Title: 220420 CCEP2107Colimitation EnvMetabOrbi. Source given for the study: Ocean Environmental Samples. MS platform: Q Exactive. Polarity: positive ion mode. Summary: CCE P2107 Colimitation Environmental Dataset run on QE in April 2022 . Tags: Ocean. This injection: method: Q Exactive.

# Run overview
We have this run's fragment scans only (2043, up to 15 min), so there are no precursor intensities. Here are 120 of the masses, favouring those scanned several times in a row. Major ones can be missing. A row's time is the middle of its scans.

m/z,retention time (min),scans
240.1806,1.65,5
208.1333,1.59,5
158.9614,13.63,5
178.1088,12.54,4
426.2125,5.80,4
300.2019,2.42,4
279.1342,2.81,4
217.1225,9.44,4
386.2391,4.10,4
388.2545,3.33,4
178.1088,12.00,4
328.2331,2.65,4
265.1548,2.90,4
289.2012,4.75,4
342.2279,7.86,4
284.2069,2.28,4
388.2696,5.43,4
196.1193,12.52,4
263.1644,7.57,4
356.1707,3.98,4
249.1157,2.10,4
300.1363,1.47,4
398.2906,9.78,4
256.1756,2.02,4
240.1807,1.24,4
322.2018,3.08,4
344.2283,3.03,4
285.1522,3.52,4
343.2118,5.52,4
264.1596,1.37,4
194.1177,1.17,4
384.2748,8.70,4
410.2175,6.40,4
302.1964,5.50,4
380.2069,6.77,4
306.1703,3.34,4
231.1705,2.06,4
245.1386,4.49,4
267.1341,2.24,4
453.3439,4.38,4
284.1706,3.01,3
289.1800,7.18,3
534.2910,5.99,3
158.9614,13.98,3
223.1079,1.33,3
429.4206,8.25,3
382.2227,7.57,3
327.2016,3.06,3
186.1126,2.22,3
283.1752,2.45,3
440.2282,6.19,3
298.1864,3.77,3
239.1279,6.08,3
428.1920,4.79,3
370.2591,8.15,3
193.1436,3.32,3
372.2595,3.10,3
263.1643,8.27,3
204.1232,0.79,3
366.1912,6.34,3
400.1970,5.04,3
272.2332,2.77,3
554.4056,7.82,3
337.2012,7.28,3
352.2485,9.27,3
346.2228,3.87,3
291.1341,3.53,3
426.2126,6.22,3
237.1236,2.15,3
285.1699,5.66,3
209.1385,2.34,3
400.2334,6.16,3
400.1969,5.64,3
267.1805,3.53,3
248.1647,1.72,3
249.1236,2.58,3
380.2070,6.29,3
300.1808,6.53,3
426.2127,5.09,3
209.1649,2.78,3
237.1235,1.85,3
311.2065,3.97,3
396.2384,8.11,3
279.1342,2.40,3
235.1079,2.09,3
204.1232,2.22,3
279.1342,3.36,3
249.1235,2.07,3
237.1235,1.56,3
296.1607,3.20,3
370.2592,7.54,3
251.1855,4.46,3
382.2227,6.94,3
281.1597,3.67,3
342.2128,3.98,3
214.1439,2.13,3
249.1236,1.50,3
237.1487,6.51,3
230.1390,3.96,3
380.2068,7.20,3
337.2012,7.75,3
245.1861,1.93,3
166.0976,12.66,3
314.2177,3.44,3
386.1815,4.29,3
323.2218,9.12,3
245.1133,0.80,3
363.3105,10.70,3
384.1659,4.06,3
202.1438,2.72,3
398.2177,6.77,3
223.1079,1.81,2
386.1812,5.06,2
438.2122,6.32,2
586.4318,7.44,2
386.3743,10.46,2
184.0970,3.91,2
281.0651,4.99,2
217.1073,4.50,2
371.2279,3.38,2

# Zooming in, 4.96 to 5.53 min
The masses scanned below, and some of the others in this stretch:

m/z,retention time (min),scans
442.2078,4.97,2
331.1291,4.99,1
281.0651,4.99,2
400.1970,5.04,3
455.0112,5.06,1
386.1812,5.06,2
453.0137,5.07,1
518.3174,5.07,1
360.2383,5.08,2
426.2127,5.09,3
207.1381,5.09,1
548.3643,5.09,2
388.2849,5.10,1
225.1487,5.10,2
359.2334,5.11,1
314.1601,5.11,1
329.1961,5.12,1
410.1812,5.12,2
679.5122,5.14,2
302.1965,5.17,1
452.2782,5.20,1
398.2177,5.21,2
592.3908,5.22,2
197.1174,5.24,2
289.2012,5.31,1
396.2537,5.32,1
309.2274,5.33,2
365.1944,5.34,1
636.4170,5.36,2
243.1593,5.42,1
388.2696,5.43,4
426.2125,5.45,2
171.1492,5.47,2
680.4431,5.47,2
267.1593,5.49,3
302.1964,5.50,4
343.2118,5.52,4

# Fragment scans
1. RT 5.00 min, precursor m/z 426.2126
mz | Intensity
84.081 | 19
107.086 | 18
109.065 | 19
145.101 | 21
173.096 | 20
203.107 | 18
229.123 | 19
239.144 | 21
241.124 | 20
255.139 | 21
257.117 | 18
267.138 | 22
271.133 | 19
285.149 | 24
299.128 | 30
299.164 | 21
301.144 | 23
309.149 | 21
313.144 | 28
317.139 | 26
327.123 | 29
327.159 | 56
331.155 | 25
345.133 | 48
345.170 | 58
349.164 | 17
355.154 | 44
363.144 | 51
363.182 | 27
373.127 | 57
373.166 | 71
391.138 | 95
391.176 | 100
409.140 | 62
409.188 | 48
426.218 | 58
Mass differences fit H2O + NH3 to 391.176. Low-mass fragments fit 145.101 C11H13+, 109.065 C7H9O+, 107.086 C8H11+, 84.081 C5H10N+. Possible markers: 84.081 (lysine or pipecolate immonium).

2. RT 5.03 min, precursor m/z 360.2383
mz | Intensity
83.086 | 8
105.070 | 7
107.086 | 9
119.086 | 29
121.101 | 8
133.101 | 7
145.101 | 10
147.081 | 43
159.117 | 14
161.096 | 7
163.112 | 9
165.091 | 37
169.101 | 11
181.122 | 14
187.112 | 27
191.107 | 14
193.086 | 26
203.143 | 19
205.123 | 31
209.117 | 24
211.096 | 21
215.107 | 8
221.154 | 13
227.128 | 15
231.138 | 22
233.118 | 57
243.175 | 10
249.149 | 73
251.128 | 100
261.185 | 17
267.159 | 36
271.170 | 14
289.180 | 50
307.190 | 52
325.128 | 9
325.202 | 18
Ion C18H34NO6+, likely [M+NH4]+ of C18H30O6; structure open. Confidence 0.91.
Peak formulas, by exact mass: 83.086 C6H11+; 105.070 C8H9+; 107.086 C8H11+; 119.086 C9H11+; 145.101 C11H13+; 147.081 C10H11O+; 159.117 C12H15+; 161.096 C11H13O+; 163.112 C11H15O+; 165.091 C10H13O2+; 169.101 C13H13+; 181.122 C11H17O2+; 187.112 C13H15O+; 191.107 C12H15O2+; 193.086 C11H13O3+; 227.128 C12H19O4+; 231.138 C15H19O2+; 243.175 C17H23O+; 249.149 C15H21O3+; 261.185 C17H25O2+; 267.159 C15H23O4+; 271.170 C18H23O2+; 289.180 C18H25O3+; 307.190 C18H27O4+ (loss of 2 H2O + NH3); 325.202 C18H29O5+ (loss of H2O + NH3)

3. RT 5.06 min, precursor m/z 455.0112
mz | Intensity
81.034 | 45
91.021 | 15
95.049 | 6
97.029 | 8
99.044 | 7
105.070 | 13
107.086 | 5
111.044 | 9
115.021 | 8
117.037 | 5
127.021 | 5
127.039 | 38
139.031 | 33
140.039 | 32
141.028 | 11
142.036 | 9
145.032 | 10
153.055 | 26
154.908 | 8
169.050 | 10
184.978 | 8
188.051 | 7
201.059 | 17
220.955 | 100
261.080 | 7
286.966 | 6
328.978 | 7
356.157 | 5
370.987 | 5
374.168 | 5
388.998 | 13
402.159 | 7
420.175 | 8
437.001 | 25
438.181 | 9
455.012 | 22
Mass differences fit H2O to 437.001. Low-mass fragments fit 153.055 C8H9O3+, 127.039 C6H7O3+, 111.044 C6H7O2+, 105.070 C8H9+, 99.044 C5H7O2+, 97.029 C5H5O2+, 95.049 C6H7O+, 81.034 C5H5O+.

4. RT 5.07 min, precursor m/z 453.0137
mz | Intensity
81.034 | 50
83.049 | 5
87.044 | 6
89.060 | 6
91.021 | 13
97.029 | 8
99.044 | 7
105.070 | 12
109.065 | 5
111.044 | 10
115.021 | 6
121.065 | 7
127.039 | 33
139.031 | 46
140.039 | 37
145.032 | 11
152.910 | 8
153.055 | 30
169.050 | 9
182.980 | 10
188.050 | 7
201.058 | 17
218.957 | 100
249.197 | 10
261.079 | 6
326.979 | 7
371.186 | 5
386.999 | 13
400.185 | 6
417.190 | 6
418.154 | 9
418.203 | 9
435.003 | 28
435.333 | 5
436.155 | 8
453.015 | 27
Mass differences fit H2O to 435.003. Low-mass fragments fit 169.050 C8H9O4+, 153.055 C8H9O3+, 127.039 C6H7O3+, 121.065 C8H9O+, 111.044 C6H7O2+, 109.065 C7H9O+, 105.070 C8H9+, 99.044 C5H7O2+, 97.029 C5H5O2+, 89.060 C4H9O2+, 87.044 C4H7O2+, 83.049 C5H7O+, 81.034 C5H5O+.

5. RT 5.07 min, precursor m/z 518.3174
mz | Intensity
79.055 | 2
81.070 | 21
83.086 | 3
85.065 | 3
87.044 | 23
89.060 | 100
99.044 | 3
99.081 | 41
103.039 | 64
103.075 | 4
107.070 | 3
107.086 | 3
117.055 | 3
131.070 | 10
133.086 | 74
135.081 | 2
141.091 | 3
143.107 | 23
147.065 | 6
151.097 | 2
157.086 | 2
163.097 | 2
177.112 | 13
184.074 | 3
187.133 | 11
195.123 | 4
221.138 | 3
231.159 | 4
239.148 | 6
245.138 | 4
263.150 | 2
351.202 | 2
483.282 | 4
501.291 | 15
Ion C22H48NO12+, likely [M+NH4]+ of C22H44O12; structure open. Confidence 1.00.
Peak formulas, by exact mass: 81.070 C6H9+; 87.044 C4H7O2+; 89.060 C4H9O2+; 99.081 C6H11O+; 103.039 C4H7O3+; 103.075 C5H11O2+; 131.070 C6H11O3+; 143.107 C8H15O2+; 147.065 C6H11O4+; 177.112 C8H17O4+; 187.133 C10H19O3+; 195.123 C8H19O5+; 231.159 C12H23O4+; 239.148 C10H23O6+; 483.282 C22H43O11+ (loss of H2O + NH3); 501.291 C22H45O12+ (loss of NH3)

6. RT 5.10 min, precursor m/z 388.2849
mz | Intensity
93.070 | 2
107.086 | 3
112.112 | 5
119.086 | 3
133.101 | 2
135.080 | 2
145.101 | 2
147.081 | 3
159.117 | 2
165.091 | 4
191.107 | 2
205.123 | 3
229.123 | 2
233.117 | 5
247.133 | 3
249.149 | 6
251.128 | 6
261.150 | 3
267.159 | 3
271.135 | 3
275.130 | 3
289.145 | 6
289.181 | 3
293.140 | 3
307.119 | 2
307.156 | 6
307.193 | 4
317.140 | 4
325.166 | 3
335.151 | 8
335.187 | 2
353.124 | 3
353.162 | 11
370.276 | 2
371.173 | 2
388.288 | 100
Low-mass fragments fit 165.091 C10H13O2+, 159.117 C12H15+, 145.101 C11H13+, 135.080 C9H11O+, 119.086 C9H11+, 112.112 C7H14N+, 107.086 C8H11+, 93.070 C7H9+.

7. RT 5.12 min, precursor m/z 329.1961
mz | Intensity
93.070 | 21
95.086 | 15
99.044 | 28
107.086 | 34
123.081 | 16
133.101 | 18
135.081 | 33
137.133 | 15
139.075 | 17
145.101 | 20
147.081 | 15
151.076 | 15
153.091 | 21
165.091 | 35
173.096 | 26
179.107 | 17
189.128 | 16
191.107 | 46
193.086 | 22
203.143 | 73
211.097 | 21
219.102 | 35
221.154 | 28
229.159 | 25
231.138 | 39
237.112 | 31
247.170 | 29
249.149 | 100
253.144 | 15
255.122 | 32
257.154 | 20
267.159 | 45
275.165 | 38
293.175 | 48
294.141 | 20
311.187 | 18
Ion C17H29O6+, likely [M+H]+ of C17H28O6; structure open. Confidence 0.98.
Peak formulas, by exact mass: 93.070 C7H9+; 95.086 C7H11+; 99.044 C5H7O2+; 107.086 C8H11+; 123.081 C8H11O+; 135.081 C9H11O+; 137.133 C10H17+; 139.075 C8H11O2+; 145.101 C11H13+; 147.081 C10H11O+; 151.076 C9H11O2+; 153.091 C9H13O2+; 165.091 C10H13O2+; 173.096 C12H13O+; 179.107 C11H15O2+; 203.143 C14H19O+; 211.097 C11H15O4+; 221.154 C14H21O2+; 229.159 C16H21O+; 231.138 C15H19O2+; 247.170 C16H23O2+; 249.149 C15H21O3+; 253.144 C14H21O4+ (loss of C3H8O2); 255.122 C13H19O5+ (loss of C4H10O); 257.154 C17H21O2+; 267.159 C15H23O4+ (loss of C2H6O2); 275.165 C17H23O3+ (loss of 3 H2O); 293.175 C17H25O4+ (loss of 2 H2O); 311.187 C17H27O5+ (loss of H2O)

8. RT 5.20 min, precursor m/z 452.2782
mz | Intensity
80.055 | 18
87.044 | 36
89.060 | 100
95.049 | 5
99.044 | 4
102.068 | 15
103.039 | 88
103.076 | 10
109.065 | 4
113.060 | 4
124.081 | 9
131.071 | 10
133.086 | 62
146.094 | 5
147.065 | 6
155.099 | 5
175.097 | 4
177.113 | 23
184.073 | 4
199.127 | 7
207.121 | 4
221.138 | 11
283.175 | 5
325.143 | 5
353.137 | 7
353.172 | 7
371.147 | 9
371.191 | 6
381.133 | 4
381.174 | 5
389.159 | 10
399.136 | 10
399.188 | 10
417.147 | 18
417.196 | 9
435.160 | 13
Low-mass fragments fit 147.065 C6H11O4+, 131.071 C6H11O3+, 103.076 C5H11O2+, 103.039 C4H7O3+, 95.049 C6H7O+, 89.060 C4H9O2+, 87.044 C4H7O2+. Possible markers: 89.060 (polyethylene glycol unit). Candidate ion formulas, none certain: C21H43NO7P+, score 0.17.

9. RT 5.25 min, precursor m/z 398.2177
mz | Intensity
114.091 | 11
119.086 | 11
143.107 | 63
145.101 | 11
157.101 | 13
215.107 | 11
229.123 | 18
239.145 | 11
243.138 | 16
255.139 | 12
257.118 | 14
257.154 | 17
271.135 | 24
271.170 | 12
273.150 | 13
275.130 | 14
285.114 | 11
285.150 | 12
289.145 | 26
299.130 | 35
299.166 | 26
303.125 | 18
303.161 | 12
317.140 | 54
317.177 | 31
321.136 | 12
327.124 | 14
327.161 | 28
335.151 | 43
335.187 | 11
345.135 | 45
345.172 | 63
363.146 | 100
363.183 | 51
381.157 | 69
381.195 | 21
Ion formula probably C20H32NO7+. This scan alone may not settle the call.

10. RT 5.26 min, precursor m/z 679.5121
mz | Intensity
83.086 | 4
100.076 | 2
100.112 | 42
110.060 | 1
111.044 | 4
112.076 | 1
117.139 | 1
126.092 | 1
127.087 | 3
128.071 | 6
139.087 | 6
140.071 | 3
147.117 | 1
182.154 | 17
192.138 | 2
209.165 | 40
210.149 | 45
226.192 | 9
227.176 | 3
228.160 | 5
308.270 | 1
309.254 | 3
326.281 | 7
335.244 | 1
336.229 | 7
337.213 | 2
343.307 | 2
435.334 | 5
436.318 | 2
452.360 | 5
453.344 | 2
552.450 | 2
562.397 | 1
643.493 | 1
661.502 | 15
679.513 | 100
Tentatively O=C1CCCCC(=O)NCCCCCCNC(=O)CCCCC(=O)NCCCCCCNC(=O)CCCCC(=O)NCCCCCCN1 or a related isomer (C36H66N6O6, [M+H]+). Confidence 0.51. Likely class: Lactams.
Peak formulas, by exact mass: 83.086 C6H11+; 100.076 C5H10NO+; 100.112 C6H14N+; 111.044 C6H7O2+; 127.087 C6H11N2O+; 128.071 C6H10NO2+; 139.087 C7H11N2O+; 140.071 C7H10NO2+; 182.154 C11H20NO+; 192.138 C12H18NO+; 209.165 C12H21N2O+; 210.149 C12H20NO2+; 226.192 C12H24N3O+; 227.176 C12H23N2O2+; 228.160 C12H22NO3+; 309.254 C18H33N2O2+; 326.281 C18H36N3O2+; 336.229 C18H30N3O3+; 337.213 C18H29N2O4+; 343.307 C18H39N4O2+; 435.334 C24H43N4O3+; 436.318 C24H42N3O4+; 452.360 C24H46N5O3+; 453.344 C24H45N4O4+; 552.450 C30H58N5O4+; 661.502 C36H65N6O5+ (loss of H2O); 679.513 C36H67N6O6+ (precursor)
Possible structures for C36H66N6O6 [M+H]+ (probability): O=C1CCCCC(=O)NCCCCCCNC(=O)CCCCC(=O)NCCCCCCNC(=O)CCCCC(=O)NCCCCCCN1, p=0.35; not listed, p=0.65

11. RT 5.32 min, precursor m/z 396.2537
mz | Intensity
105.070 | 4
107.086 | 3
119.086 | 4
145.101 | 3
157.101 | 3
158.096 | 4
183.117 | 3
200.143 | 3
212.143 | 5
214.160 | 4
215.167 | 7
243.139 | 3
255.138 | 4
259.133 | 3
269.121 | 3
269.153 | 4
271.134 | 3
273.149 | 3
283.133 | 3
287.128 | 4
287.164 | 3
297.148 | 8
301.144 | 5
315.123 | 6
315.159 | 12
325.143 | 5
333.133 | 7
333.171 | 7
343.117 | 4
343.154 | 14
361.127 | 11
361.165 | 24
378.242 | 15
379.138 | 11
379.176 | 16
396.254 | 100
Composition C25H34NO3+; not identified further. This scan alone may not settle the call.

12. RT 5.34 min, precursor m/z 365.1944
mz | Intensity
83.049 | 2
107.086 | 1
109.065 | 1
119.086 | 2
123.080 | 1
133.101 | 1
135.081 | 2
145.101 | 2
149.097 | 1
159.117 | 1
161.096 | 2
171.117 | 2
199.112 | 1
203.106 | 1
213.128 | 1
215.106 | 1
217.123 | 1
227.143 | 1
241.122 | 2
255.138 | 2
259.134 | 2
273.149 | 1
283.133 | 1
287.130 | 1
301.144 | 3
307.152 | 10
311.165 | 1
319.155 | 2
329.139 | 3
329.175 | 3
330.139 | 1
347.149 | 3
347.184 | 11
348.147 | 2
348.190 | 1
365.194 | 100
Ion C18H30NaO6+, likely [M+Na]+ of C18H30O6; structure open. This scan alone may not settle the call. Confidence 0.85.
Peak formulas, by exact mass: 83.049 C5H7O+; 107.086 C8H11+; 109.065 C7H9O+; 119.086 C9H11+; 123.080 C8H11O+; 135.081 C9H11O+; 145.101 C11H13+; 149.097 C10H13O+; 159.117 C12H15+; 161.096 C11H13O+; 171.117 C13H15+; 199.112 C14H15O+; 213.128 C15H17O+; 227.143 C16H19O+; 241.122 C16H17O2+; 255.138 C17H19O2+; 259.134 C16H19O3+; 273.149 C17H21O3+; 307.152 C15H24NaO5+ (loss of C3H6O); 365.194 C18H30NaO6+ (precursor)

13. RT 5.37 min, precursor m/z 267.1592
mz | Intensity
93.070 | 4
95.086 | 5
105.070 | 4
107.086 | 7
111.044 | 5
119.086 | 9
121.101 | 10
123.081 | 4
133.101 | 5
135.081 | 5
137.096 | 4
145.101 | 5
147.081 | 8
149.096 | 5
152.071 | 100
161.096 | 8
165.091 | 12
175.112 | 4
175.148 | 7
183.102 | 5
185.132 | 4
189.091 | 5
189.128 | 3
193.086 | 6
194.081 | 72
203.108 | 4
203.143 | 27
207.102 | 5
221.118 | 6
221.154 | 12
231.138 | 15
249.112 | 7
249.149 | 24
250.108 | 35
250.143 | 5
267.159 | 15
Composition C15H23O4+; not identified further. Some main peaks are unassigned, so the spectrum may be mixed.

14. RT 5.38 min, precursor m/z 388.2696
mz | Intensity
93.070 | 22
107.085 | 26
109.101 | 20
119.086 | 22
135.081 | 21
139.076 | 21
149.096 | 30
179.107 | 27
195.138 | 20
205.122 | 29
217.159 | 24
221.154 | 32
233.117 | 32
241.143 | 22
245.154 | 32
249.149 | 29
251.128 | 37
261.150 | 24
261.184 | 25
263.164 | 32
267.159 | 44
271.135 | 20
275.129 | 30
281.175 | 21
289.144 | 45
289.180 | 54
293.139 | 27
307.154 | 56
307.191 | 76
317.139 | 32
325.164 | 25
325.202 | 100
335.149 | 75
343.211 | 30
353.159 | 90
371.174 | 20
Ion formula probably C20H38NO6+. Some main peaks are unassigned, so the spectrum may be mixed.

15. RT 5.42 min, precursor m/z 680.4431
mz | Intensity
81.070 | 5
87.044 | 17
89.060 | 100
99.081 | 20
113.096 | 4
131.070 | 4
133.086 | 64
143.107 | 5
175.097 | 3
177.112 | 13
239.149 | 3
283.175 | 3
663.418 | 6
Ion C30H66NO15+, likely [M+NH4]+ of C30H62O15; structure open. Confidence 0.86. Likely class: Organooxygen compounds.
Peak formulas, by exact mass: 81.070 C6H9+; 87.044 C4H7O2+; 89.060 C4H9O2+; 99.081 C6H11O+; 131.070 C6H11O3+; 143.107 C8H15O2+; 177.112 C8H17O4+; 663.418 C30H63O15+ (loss of NH3)
Possible structures for C30H62O15 [M+NH4]+ (probability): CCOCCOCCOCCOCCOCCOCCOCCOCCOCCOCCOCCOCCOCCOCCO, p=0.43; OCCOCCOCCOCCOCCOCCOCCCCOCCOCCOCCOCCOCCOCCOCCO, p=0.17; not listed, p=0.40

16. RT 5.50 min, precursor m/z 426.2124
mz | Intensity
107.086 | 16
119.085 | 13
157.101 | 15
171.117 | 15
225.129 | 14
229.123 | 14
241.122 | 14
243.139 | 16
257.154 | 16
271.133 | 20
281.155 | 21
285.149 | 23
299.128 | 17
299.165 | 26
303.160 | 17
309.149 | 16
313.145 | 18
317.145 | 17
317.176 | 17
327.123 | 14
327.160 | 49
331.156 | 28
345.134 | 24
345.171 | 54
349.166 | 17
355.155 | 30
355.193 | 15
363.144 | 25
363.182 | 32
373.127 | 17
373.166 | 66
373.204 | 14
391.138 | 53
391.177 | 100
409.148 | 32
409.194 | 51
Ion C21H32NO8+, likely [M+NH4]+ of C21H28O8; structure open. Confidence 0.96.
Peak formulas, by exact mass: 107.086 C8H11+; 119.085 C9H11+; 157.101 C12H13+; 171.117 C13H15+; 229.123 C15H17O2+; 243.139 C16H19O2+; 257.154 C17H21O2+; 281.155 C19H21O2+; 285.149 C18H21O3+; 299.128 C18H19O4+; 299.165 C19H23O3+; 303.160 C18H23O4+; 309.149 C20H21O3+; 327.123 C19H19O5+; 327.160 C20H23O4+; 345.134 C19H21O6+; 345.171 C20H25O5+; 355.155 C21H23O5+; 363.144 C19H23O7+; 373.166 C21H25O6+ (loss of 2 H2O + NH3)

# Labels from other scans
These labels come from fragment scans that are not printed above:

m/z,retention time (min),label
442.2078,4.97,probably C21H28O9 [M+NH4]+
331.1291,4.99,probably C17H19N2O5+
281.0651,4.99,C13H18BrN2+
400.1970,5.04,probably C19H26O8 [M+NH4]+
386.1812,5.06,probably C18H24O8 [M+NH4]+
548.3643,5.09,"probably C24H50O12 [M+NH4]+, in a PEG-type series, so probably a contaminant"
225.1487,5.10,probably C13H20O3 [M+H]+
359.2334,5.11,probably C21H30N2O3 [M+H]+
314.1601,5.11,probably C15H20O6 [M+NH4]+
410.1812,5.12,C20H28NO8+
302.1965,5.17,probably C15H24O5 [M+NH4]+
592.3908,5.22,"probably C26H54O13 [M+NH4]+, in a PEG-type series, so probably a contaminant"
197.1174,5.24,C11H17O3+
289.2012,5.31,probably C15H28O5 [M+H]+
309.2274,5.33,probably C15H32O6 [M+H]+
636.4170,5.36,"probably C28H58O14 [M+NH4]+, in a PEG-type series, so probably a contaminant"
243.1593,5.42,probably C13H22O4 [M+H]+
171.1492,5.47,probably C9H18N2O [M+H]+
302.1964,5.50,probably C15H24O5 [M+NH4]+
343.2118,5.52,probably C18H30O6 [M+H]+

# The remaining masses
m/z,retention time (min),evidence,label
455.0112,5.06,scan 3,unassigned
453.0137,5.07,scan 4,unassigned
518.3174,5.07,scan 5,"probably C22H44O12 [M+NH4]+, in a PEG-type series, so probably a contaminant"
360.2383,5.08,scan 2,probably C18H30O6 [M+NH4]+
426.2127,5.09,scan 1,unassigned
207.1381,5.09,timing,probably [M+H-H2O]+ of the molecule that gives 225.1487 (C13H20O3)
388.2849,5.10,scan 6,unassigned
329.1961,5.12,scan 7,probably C17H28O6 [M+H]+
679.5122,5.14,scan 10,"tentatively O=C1CCCCC(=O)NCCCCCCNC(=O)CCCCC(=O)NCCCCCCNC(=O)CCCCC(=O)NCCCCCCN1 or an isomer, C36H66N6O6 [M+H]+, usually a lab contaminant"
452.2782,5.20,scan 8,unassigned
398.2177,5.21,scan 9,tentatively C20H32NO7+
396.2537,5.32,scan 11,probably C25H34NO3+
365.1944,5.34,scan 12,probably C18H30O6 [M+Na]+
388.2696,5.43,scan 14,tentatively C20H38NO6+ (the spectrum may be mixed)
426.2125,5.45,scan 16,probably C21H28O8 [M+NH4]+
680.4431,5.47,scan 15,"probably C30H62O15 [M+NH4]+, in a PEG-type series, so probably a contaminant"
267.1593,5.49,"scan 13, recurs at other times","probably C15H23O4+ (the spectrum may be mixed) (perhaps background, or a peak's tail)"

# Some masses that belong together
- At 5.10 min, 2 masses probably come from one molecule, C13H20O3: 225.1487 [M+H]+ and 207.1381 [M+H-H2O]+.